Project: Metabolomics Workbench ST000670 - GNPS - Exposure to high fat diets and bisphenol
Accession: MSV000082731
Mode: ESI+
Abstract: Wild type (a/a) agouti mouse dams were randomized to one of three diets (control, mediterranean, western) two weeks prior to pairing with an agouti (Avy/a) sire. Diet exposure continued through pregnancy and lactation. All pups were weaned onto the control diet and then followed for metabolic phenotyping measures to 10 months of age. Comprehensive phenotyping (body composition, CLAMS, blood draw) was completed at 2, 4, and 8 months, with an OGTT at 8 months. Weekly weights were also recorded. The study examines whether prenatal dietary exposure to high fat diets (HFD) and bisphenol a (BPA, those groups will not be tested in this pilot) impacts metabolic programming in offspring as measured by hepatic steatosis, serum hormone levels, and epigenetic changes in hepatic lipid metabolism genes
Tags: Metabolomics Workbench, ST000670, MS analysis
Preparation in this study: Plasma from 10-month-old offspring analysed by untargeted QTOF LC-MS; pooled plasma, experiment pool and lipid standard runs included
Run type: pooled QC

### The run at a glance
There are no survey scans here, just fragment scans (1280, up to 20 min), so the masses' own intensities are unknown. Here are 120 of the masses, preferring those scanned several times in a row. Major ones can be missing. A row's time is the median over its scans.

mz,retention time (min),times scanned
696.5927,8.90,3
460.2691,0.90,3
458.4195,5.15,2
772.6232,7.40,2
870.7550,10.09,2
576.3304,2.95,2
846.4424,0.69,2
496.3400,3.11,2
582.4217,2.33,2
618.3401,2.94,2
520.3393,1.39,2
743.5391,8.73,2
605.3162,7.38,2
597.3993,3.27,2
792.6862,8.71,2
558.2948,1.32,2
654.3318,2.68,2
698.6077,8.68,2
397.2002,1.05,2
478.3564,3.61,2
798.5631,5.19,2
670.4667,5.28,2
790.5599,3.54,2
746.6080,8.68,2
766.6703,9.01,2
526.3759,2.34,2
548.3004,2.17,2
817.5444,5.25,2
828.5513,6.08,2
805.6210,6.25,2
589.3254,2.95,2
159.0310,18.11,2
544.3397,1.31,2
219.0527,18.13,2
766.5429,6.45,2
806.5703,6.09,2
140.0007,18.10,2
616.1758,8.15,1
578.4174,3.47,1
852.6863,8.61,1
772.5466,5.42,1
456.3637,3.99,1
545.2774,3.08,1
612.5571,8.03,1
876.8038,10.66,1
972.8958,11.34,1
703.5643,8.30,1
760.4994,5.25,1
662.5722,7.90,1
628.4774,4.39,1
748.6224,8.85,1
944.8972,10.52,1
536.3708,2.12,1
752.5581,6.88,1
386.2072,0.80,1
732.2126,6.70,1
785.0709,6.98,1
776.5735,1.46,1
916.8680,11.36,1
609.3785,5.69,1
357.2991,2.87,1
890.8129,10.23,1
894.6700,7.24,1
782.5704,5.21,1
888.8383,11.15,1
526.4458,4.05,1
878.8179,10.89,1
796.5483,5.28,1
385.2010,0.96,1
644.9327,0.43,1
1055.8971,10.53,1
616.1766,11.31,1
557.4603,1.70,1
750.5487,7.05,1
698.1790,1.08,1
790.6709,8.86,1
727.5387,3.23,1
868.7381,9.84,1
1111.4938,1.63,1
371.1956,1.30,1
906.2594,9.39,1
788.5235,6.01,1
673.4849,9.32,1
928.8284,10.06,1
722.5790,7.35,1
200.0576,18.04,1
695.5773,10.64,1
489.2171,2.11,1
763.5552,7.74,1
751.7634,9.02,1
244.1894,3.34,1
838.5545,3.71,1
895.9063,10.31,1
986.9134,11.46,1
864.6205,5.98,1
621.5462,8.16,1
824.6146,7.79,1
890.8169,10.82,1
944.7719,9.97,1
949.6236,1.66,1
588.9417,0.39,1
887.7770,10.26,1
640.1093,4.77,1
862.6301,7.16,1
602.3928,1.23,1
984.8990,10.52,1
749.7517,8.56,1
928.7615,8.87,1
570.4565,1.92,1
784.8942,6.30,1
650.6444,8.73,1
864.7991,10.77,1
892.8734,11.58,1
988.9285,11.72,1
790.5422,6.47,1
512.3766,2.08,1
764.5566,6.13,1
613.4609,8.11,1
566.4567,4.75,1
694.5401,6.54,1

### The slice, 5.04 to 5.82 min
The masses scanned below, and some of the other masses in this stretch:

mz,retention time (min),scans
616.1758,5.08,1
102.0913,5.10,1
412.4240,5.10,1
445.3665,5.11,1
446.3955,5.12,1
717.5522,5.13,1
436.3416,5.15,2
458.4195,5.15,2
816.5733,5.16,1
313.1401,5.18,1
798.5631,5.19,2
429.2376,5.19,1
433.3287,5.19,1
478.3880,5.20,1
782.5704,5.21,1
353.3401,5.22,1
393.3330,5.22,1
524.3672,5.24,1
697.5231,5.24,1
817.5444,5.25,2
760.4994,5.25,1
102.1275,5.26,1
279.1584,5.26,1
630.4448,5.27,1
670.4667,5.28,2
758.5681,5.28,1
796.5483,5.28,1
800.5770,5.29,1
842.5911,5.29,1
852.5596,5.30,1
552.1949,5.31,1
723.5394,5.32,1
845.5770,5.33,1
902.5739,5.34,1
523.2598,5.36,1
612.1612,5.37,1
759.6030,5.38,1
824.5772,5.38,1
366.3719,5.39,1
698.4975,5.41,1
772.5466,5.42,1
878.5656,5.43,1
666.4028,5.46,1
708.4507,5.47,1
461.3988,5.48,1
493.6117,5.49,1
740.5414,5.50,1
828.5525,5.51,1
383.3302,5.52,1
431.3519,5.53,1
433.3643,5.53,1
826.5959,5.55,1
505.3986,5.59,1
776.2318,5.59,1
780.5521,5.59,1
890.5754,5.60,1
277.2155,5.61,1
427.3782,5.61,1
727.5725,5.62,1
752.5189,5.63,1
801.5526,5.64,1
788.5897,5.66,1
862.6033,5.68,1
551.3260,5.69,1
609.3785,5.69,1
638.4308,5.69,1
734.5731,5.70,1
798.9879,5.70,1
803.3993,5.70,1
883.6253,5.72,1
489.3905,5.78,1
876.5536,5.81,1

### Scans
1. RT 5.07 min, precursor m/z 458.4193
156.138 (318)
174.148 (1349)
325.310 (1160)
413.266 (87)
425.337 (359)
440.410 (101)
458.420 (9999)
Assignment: Ion formula probably C27H56NO4+. A better scan would help confirm this. (p = 0.74).
Annotated peaks:
- m/z 156.138 C9H18NO+
- m/z 174.148 C9H20NO2+
- m/z 325.310 C21H41O2+
- m/z 440.410 C27H54NO3+
- m/z 458.420 C27H56NO4+ (precursor)

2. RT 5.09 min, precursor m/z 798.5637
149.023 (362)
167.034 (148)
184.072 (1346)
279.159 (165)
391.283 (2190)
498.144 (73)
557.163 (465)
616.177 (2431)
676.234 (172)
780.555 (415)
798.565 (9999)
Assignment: Ion formula probably C44H81NO9P+. A better scan would help confirm this. (p = 0.73).
Annotated peaks:
- m/z 149.023 C8H5O3+
- m/z 167.034 C8H7O4+
- m/z 184.072 C5H15NO4P+
- m/z 279.159 C16H23O4+
- m/z 391.283 C24H39O4+
- m/z 780.555 C44H79NO8P+
- m/z 798.565 C44H81NO9P+ (precursor)

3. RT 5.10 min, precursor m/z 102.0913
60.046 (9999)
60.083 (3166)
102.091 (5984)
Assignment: Ion formula probably C5H12NO+.

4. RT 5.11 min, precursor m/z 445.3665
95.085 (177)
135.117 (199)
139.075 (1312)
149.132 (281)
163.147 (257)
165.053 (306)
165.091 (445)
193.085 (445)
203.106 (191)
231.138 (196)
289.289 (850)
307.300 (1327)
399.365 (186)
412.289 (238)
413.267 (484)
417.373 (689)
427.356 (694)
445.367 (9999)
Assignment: Composition C29H49O3+; not identified further. (p = 0.98).
Annotated peaks:
- m/z 95.085 C7H11+
- m/z 135.117 C10H15+
- m/z 139.075 C8H11O2+
- m/z 149.132 C11H17+
- m/z 165.091 C10H13O2+
- m/z 193.085 C11H13O3+
- m/z 203.106 C13H15O2+
- m/z 231.138 C15H19O2+
- m/z 289.289 C21H37+
- m/z 307.300 C21H39O+
- m/z 399.365 C28H47O+
- m/z 417.373 C28H49O2+
- m/z 427.356 C29H47O2+
- m/z 445.367 C29H49O3+ (precursor)

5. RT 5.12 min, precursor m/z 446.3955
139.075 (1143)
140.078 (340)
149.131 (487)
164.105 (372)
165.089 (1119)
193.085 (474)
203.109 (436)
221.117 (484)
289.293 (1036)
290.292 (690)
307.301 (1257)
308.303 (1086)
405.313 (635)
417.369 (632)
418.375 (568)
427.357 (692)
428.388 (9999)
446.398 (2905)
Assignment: Formula candidates: C24H52N3O4+, score 0.09.

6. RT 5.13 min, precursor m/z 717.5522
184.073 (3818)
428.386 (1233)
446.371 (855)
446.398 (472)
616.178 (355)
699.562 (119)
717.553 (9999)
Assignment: C39H78N2O7P+; most likely C39H77N2O7P as [M+H]+. No structure assigned. A better scan would help confirm this. (p = 0.81).
Annotated peaks:
- m/z 184.073 C5H15NO4P+
- m/z 446.398 C29H52NO2+
- m/z 717.553 C39H78N2O7P+ (precursor)

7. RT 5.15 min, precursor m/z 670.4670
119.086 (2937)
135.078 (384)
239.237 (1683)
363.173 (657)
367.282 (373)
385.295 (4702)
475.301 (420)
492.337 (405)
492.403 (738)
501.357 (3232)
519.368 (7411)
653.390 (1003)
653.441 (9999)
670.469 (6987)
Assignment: Ion formula probably C40H64NO7+. (p = 0.62).
Annotated peaks:
- m/z 119.086 C9H11+
- m/z 239.237 C16H31O+
- m/z 363.173 C27H23O+
- m/z 385.295 C22H41O5+
- m/z 501.357 C31H49O5+
- m/z 519.368 C31H51O6+
- m/z 653.441 C40H61O7+
- m/z 670.469 C40H64NO7+ (precursor)

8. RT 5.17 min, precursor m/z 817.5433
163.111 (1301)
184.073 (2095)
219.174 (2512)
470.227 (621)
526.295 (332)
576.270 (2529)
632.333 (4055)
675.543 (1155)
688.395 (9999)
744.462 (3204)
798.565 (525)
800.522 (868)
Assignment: Ion formula probably C48H73N4O7+. A better scan would help confirm this. (p = 0.67).
Annotated peaks:
- m/z 163.111 C11H15O+
- m/z 219.174 C15H23O+
- m/z 470.227 C25H32N3O6+
- m/z 576.270 C32H38N3O7+
- m/z 632.333 C36H46N3O7+
- m/z 688.395 C40H54N3O7+
- m/z 744.462 C44H62N3O7+
- m/z 800.522 C48H70N3O7+

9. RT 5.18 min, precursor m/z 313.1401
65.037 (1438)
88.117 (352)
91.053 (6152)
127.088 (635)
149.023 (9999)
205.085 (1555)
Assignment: Formula candidates: C14H21N2O6+, score 0.49; C12H26O7P+, score 0.10.

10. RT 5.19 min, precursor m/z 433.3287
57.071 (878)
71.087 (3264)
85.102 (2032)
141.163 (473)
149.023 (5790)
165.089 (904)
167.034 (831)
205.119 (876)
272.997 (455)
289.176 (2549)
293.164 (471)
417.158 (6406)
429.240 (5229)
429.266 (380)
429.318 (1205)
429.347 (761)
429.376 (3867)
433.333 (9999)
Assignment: Composition C27H45O4+; not identified further. A better scan would help confirm this.

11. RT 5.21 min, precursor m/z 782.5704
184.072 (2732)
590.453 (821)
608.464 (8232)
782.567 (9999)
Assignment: C44H81NO8P+; most likely C44H80NO8P as [M+H]+. No structure assigned. (p = 0.80). Class: Glycerophospholipids.
Annotated peaks:
- m/z 184.072 C5H15NO4P+
- m/z 590.453 C32H65NO6P+
- m/z 608.464 C32H67NO7P+
- m/z 782.567 C44H81NO8P+ (precursor)

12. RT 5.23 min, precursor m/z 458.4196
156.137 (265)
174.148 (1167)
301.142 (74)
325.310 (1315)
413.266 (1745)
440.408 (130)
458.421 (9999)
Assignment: Ion formula probably C27H56NO4+. (p = 0.60).
Annotated peaks:
- m/z 174.148 C9H20NO2+
- m/z 325.310 C21H41O2+
- m/z 440.408 C27H54NO3+
- m/z 458.421 C27H56NO4+ (precursor)

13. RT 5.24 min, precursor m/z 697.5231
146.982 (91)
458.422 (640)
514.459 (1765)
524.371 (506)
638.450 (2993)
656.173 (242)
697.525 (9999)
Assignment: [M+Na]+ of SM 32:1;O2, C37H75N2O6P. (p = 0.93).
Annotated peaks:
- m/z 514.459 C32H61NNaO2+
- m/z 638.450 C34H66NNaO6P+
- m/z 697.525 C37H75N2NaO6P+ (precursor)

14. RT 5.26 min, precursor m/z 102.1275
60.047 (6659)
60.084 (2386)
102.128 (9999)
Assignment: Ion formula probably C6H16N+.

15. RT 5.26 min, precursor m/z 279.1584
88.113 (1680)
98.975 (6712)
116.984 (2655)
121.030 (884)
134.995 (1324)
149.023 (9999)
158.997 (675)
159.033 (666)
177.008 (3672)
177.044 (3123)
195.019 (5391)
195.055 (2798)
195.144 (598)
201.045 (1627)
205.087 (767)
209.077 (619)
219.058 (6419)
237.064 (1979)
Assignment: C16H23O4+; most likely C16H22O4 as [M+H]+. No structure assigned. Some main peaks are unassigned, so the spectrum may be mixed.

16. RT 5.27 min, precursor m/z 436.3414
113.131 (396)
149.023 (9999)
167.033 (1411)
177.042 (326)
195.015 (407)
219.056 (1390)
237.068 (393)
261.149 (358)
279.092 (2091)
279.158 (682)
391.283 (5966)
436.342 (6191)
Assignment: Ion formula probably C26H46NO4+. (p = 0.54).
Chance of each structure for C26H42O4 [M+NH4]+:
- Diisononyl phthalate, CC(C)CCCCCCOC(=O)c1ccccc1C(=O)OCCCCCCC(C)C (19%)
- not listed (81%)
Annotated peaks:
- m/z 149.023 C8H5O3+
- m/z 167.033 C8H7O4+
- m/z 279.158 C16H23O4+
- m/z 391.283 C24H39O4+
- m/z 436.342 C26H46NO4+ (precursor)

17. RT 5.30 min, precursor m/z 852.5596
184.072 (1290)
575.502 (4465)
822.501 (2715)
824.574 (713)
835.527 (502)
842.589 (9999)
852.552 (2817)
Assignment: [M+NH4]+ of PI 34:2, C43H79O13P (rule-based lipid annotation).
Annotated peaks:
- m/z 575.502 C37H67O4+
- m/z 852.552 C43H83NO13P+ (precursor)

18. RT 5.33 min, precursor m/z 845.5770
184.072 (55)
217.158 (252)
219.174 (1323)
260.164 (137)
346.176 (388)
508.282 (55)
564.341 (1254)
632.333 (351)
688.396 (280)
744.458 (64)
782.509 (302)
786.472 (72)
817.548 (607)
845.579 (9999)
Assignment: A weak lead: PC 40:9, C48H78NO8P, [M+NH4]+. A better scan would help confirm this. (p = 0.55).
Annotated peaks:
- m/z 217.158 C15H21O+
- m/z 219.174 C15H23O+
- m/z 260.164 C16H22NO2+
- m/z 508.282 C27H43NO6P+
- m/z 632.333 C34H51NO8P+
- m/z 688.396 C38H59NO8P+
- m/z 744.458 C42H67NO8P+
- m/z 782.509 C46H73NO7P+
- m/z 817.548 C46H78N2O8P+
- m/z 845.579 C48H82N2O8P+ (precursor)

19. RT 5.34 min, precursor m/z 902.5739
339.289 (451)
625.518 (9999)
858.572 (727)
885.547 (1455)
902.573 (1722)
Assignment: C47H85NO13P+; most likely C47H81O13P as [M+NH4]+. No structure assigned. (p = 1.00). Class: Glycerophospholipids.
Annotated peaks:
- m/z 339.289 C21H39O3+
- m/z 885.547 C47H82O13P+
- m/z 902.573 C47H85NO13P+ (precursor)

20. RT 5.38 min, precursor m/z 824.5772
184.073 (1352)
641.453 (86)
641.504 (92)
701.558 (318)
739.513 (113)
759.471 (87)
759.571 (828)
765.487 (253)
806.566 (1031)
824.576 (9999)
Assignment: Ion formula probably C46H83NO9P+. (p = 0.65).
Annotated peaks:
- m/z 184.073 C5H15NO4P+
- m/z 641.453 C36H66O7P+
- m/z 641.504 C41H70O3P+
- m/z 806.566 C46H81NO8P+
- m/z 824.576 C46H83NO9P+ (precursor)

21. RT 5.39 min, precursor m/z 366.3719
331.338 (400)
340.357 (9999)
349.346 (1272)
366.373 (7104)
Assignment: A weak lead: FA 24:1 amide, C24H47NO, [M+H]+. (p = 0.59).
Annotated peaks:
- m/z 340.357 C22H46NO+
- m/z 349.346 C24H45O+
- m/z 366.373 C24H48NO+ (precursor)

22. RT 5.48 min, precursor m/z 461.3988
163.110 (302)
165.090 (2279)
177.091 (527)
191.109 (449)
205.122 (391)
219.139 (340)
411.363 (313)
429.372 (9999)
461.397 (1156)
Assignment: C30H53O3+; most likely C30H52O3 as [M+H]+. No structure assigned. (p = 0.91).
Chance of each structure for C30H52O3 [M+H]+:
- COC1Cc2c(C)c(O)c(C)c(C)c2OC1(C)CCCC(C)CCCC(C)CCCC(C)C (25%)
- COCc1c(C)c(C)c(O)c2c1OC(C)(CCCC(C)CCCC(C)CCCC(C)C)CC2 (9%)
- COC12OC(C)(CCCC(C)CCCC(C)CCCC(C)C)CCC1=C(C)C(=O)C(C)=C2C (6%)
- not listed (60%)
Annotated peaks:
- m/z 165.090 C10H13O2+
- m/z 177.091 C11H13O2+
- m/z 429.372 C29H49O2+
- m/z 461.397 C30H53O3+ (precursor)

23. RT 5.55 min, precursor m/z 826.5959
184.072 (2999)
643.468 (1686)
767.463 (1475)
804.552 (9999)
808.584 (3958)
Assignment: Ion formula probably C46H85NO9P+. A better scan would help confirm this.

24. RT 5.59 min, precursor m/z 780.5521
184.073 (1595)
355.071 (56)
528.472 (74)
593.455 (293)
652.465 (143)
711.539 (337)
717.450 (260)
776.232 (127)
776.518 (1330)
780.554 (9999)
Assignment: PC 36:5, C44H78NO8P, [M+H]+; phosphatidylcholine by its class-specific fragments.
Annotated peaks:
- m/z 184.073 C5H15NO4P+
- m/z 593.455 C32H66O7P+
- m/z 780.554 C44H79NO8P+ (precursor)

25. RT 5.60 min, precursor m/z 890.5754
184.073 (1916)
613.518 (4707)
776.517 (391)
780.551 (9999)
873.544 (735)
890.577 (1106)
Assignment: phosphatidylinositol; PI 37:4; C46H81O13P; [M+NH4]+.
Annotated peaks:
- m/z 613.518 C40H69O4+
- m/z 890.577 C46H85NO13P+ (precursor)

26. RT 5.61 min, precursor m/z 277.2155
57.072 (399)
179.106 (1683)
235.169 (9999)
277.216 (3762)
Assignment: C18H29O2+; most likely C18H28O2 as [M+H]+. No structure assigned. (p = 0.97).
Annotated peaks:
- m/z 179.106 C11H15O2+
- m/z 235.169 C15H23O2+
- m/z 277.216 C18H29O2+ (precursor)

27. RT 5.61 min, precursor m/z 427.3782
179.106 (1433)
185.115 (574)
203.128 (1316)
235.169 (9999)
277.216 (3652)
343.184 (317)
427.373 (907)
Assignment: Composition C26H51O4+; not identified further. A better scan would help confirm this. Some main peaks are unassigned, so the spectrum may be mixed.

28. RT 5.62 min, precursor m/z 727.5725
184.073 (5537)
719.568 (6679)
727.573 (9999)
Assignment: [M+H]+ of SM 36:3;O2, C41H79N2O6P (rule-based lipid annotation).
Annotated peaks:
- m/z 184.073 C5H15NO4P+
- m/z 727.573 C41H80N2O6P+ (precursor)

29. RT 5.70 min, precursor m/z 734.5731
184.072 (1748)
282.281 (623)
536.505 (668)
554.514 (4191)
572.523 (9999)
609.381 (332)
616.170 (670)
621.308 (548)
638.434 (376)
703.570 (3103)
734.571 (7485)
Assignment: [M+H]+ of C40H79NO10. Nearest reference: HexCer 34:0;O4; the fit is partial.
Annotated peaks:
- m/z 282.281 C18H36NO+
- m/z 536.505 C34H66NO3+
- m/z 554.514 C34H68NO4+
- m/z 572.523 C34H70NO5+
- m/z 734.571 C40H80NO10+ (precursor)

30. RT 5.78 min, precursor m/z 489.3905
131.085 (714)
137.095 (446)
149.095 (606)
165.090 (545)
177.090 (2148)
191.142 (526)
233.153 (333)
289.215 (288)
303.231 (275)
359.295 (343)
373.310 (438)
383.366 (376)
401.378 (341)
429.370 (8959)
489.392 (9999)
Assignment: Composition C31H53O4+; not identified further. (p = 0.98).
Annotated peaks:
- m/z 131.085 C10H11+
- m/z 177.090 C11H13O2+
- m/z 373.310 C25H41O2+
- m/z 383.366 C28H47+
- m/z 429.370 C29H49O2+
- m/z 489.392 C31H53O4+ (precursor)

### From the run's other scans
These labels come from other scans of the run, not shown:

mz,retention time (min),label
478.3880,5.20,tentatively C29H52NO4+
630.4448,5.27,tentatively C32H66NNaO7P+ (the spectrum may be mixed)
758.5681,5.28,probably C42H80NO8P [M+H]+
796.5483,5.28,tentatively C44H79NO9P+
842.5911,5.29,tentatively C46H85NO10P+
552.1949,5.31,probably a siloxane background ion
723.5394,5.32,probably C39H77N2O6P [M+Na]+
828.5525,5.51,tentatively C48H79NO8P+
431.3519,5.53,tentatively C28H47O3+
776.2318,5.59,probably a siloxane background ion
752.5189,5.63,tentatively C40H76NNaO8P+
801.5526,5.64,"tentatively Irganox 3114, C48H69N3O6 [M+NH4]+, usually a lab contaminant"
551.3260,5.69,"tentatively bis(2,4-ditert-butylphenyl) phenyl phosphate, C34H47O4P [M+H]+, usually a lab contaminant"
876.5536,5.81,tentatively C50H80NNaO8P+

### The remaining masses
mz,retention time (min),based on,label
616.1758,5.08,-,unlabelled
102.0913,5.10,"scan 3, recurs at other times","tentatively C5H12NO+ (perhaps background, or a peak's tail)"
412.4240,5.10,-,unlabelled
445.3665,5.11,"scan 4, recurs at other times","C29H49O3+ (perhaps background, or a peak's tail)"
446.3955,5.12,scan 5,unlabelled
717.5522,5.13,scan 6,probably C39H77N2O7P [M+H]+
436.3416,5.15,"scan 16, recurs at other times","tentatively C26H46NO4+ (perhaps background, or a peak's tail)"
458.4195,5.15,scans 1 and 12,tentatively C27H56NO4+
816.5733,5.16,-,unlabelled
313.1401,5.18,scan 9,unlabelled
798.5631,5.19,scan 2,tentatively C44H81NO9P+
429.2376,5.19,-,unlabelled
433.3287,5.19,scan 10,probably C27H45O4+
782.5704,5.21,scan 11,probably C44H80NO8P [M+H]+
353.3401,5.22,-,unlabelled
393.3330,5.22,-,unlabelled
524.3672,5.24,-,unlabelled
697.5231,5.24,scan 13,"SM 32:1;O2, C37H75N2O6P [M+Na]+"
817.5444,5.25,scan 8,tentatively C48H73N4O7+
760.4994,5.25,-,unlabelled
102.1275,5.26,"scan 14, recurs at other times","tentatively C6H16N+ (perhaps background, or a peak's tail)"
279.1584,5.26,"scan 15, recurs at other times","probably C16H22O4 [M+H]+ (the spectrum may be mixed) (perhaps background, or a peak's tail)"
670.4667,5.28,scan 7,tentatively C40H64NO7+
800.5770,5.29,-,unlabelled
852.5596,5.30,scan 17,"PI 34:2, C43H79O13P [M+NH4]+"
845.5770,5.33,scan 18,"tentatively PC 40:9, C48H78NO8P [M+NH4]+"
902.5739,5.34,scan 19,probably C47H81O13P [M+NH4]+
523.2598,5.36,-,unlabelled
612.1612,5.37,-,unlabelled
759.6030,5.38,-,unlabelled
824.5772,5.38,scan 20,tentatively C46H83NO9P+
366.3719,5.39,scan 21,"tentatively FA 24:1 amide, C24H47NO [M+H]+, usually a lab contaminant"
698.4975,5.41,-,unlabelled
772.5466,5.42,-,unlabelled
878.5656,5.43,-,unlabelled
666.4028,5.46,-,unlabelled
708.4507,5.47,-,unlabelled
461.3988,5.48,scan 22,probably C30H52O3 [M+H]+
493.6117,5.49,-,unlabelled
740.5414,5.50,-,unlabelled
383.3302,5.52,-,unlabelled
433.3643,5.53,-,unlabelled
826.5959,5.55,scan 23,tentatively C46H85NO9P+
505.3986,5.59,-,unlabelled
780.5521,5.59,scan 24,"PC 36:5, C44H78NO8P [M+H]+"
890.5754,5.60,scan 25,"PI 37:4, C46H81O13P [M+NH4]+"
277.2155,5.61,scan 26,probably C18H28O2 [M+H]+
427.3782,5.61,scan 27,probably C26H51O4+ (the spectrum may be mixed)
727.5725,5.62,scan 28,"SM 36:3;O2, C41H79N2O6P [M+H]+"
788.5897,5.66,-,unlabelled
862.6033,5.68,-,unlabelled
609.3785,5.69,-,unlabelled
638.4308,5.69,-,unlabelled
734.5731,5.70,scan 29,"tentatively HexCer 34:0;O4 or an isomer, C40H79NO10 [M+H]+"
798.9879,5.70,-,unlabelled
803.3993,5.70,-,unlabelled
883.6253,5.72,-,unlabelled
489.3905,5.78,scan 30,C31H53O4+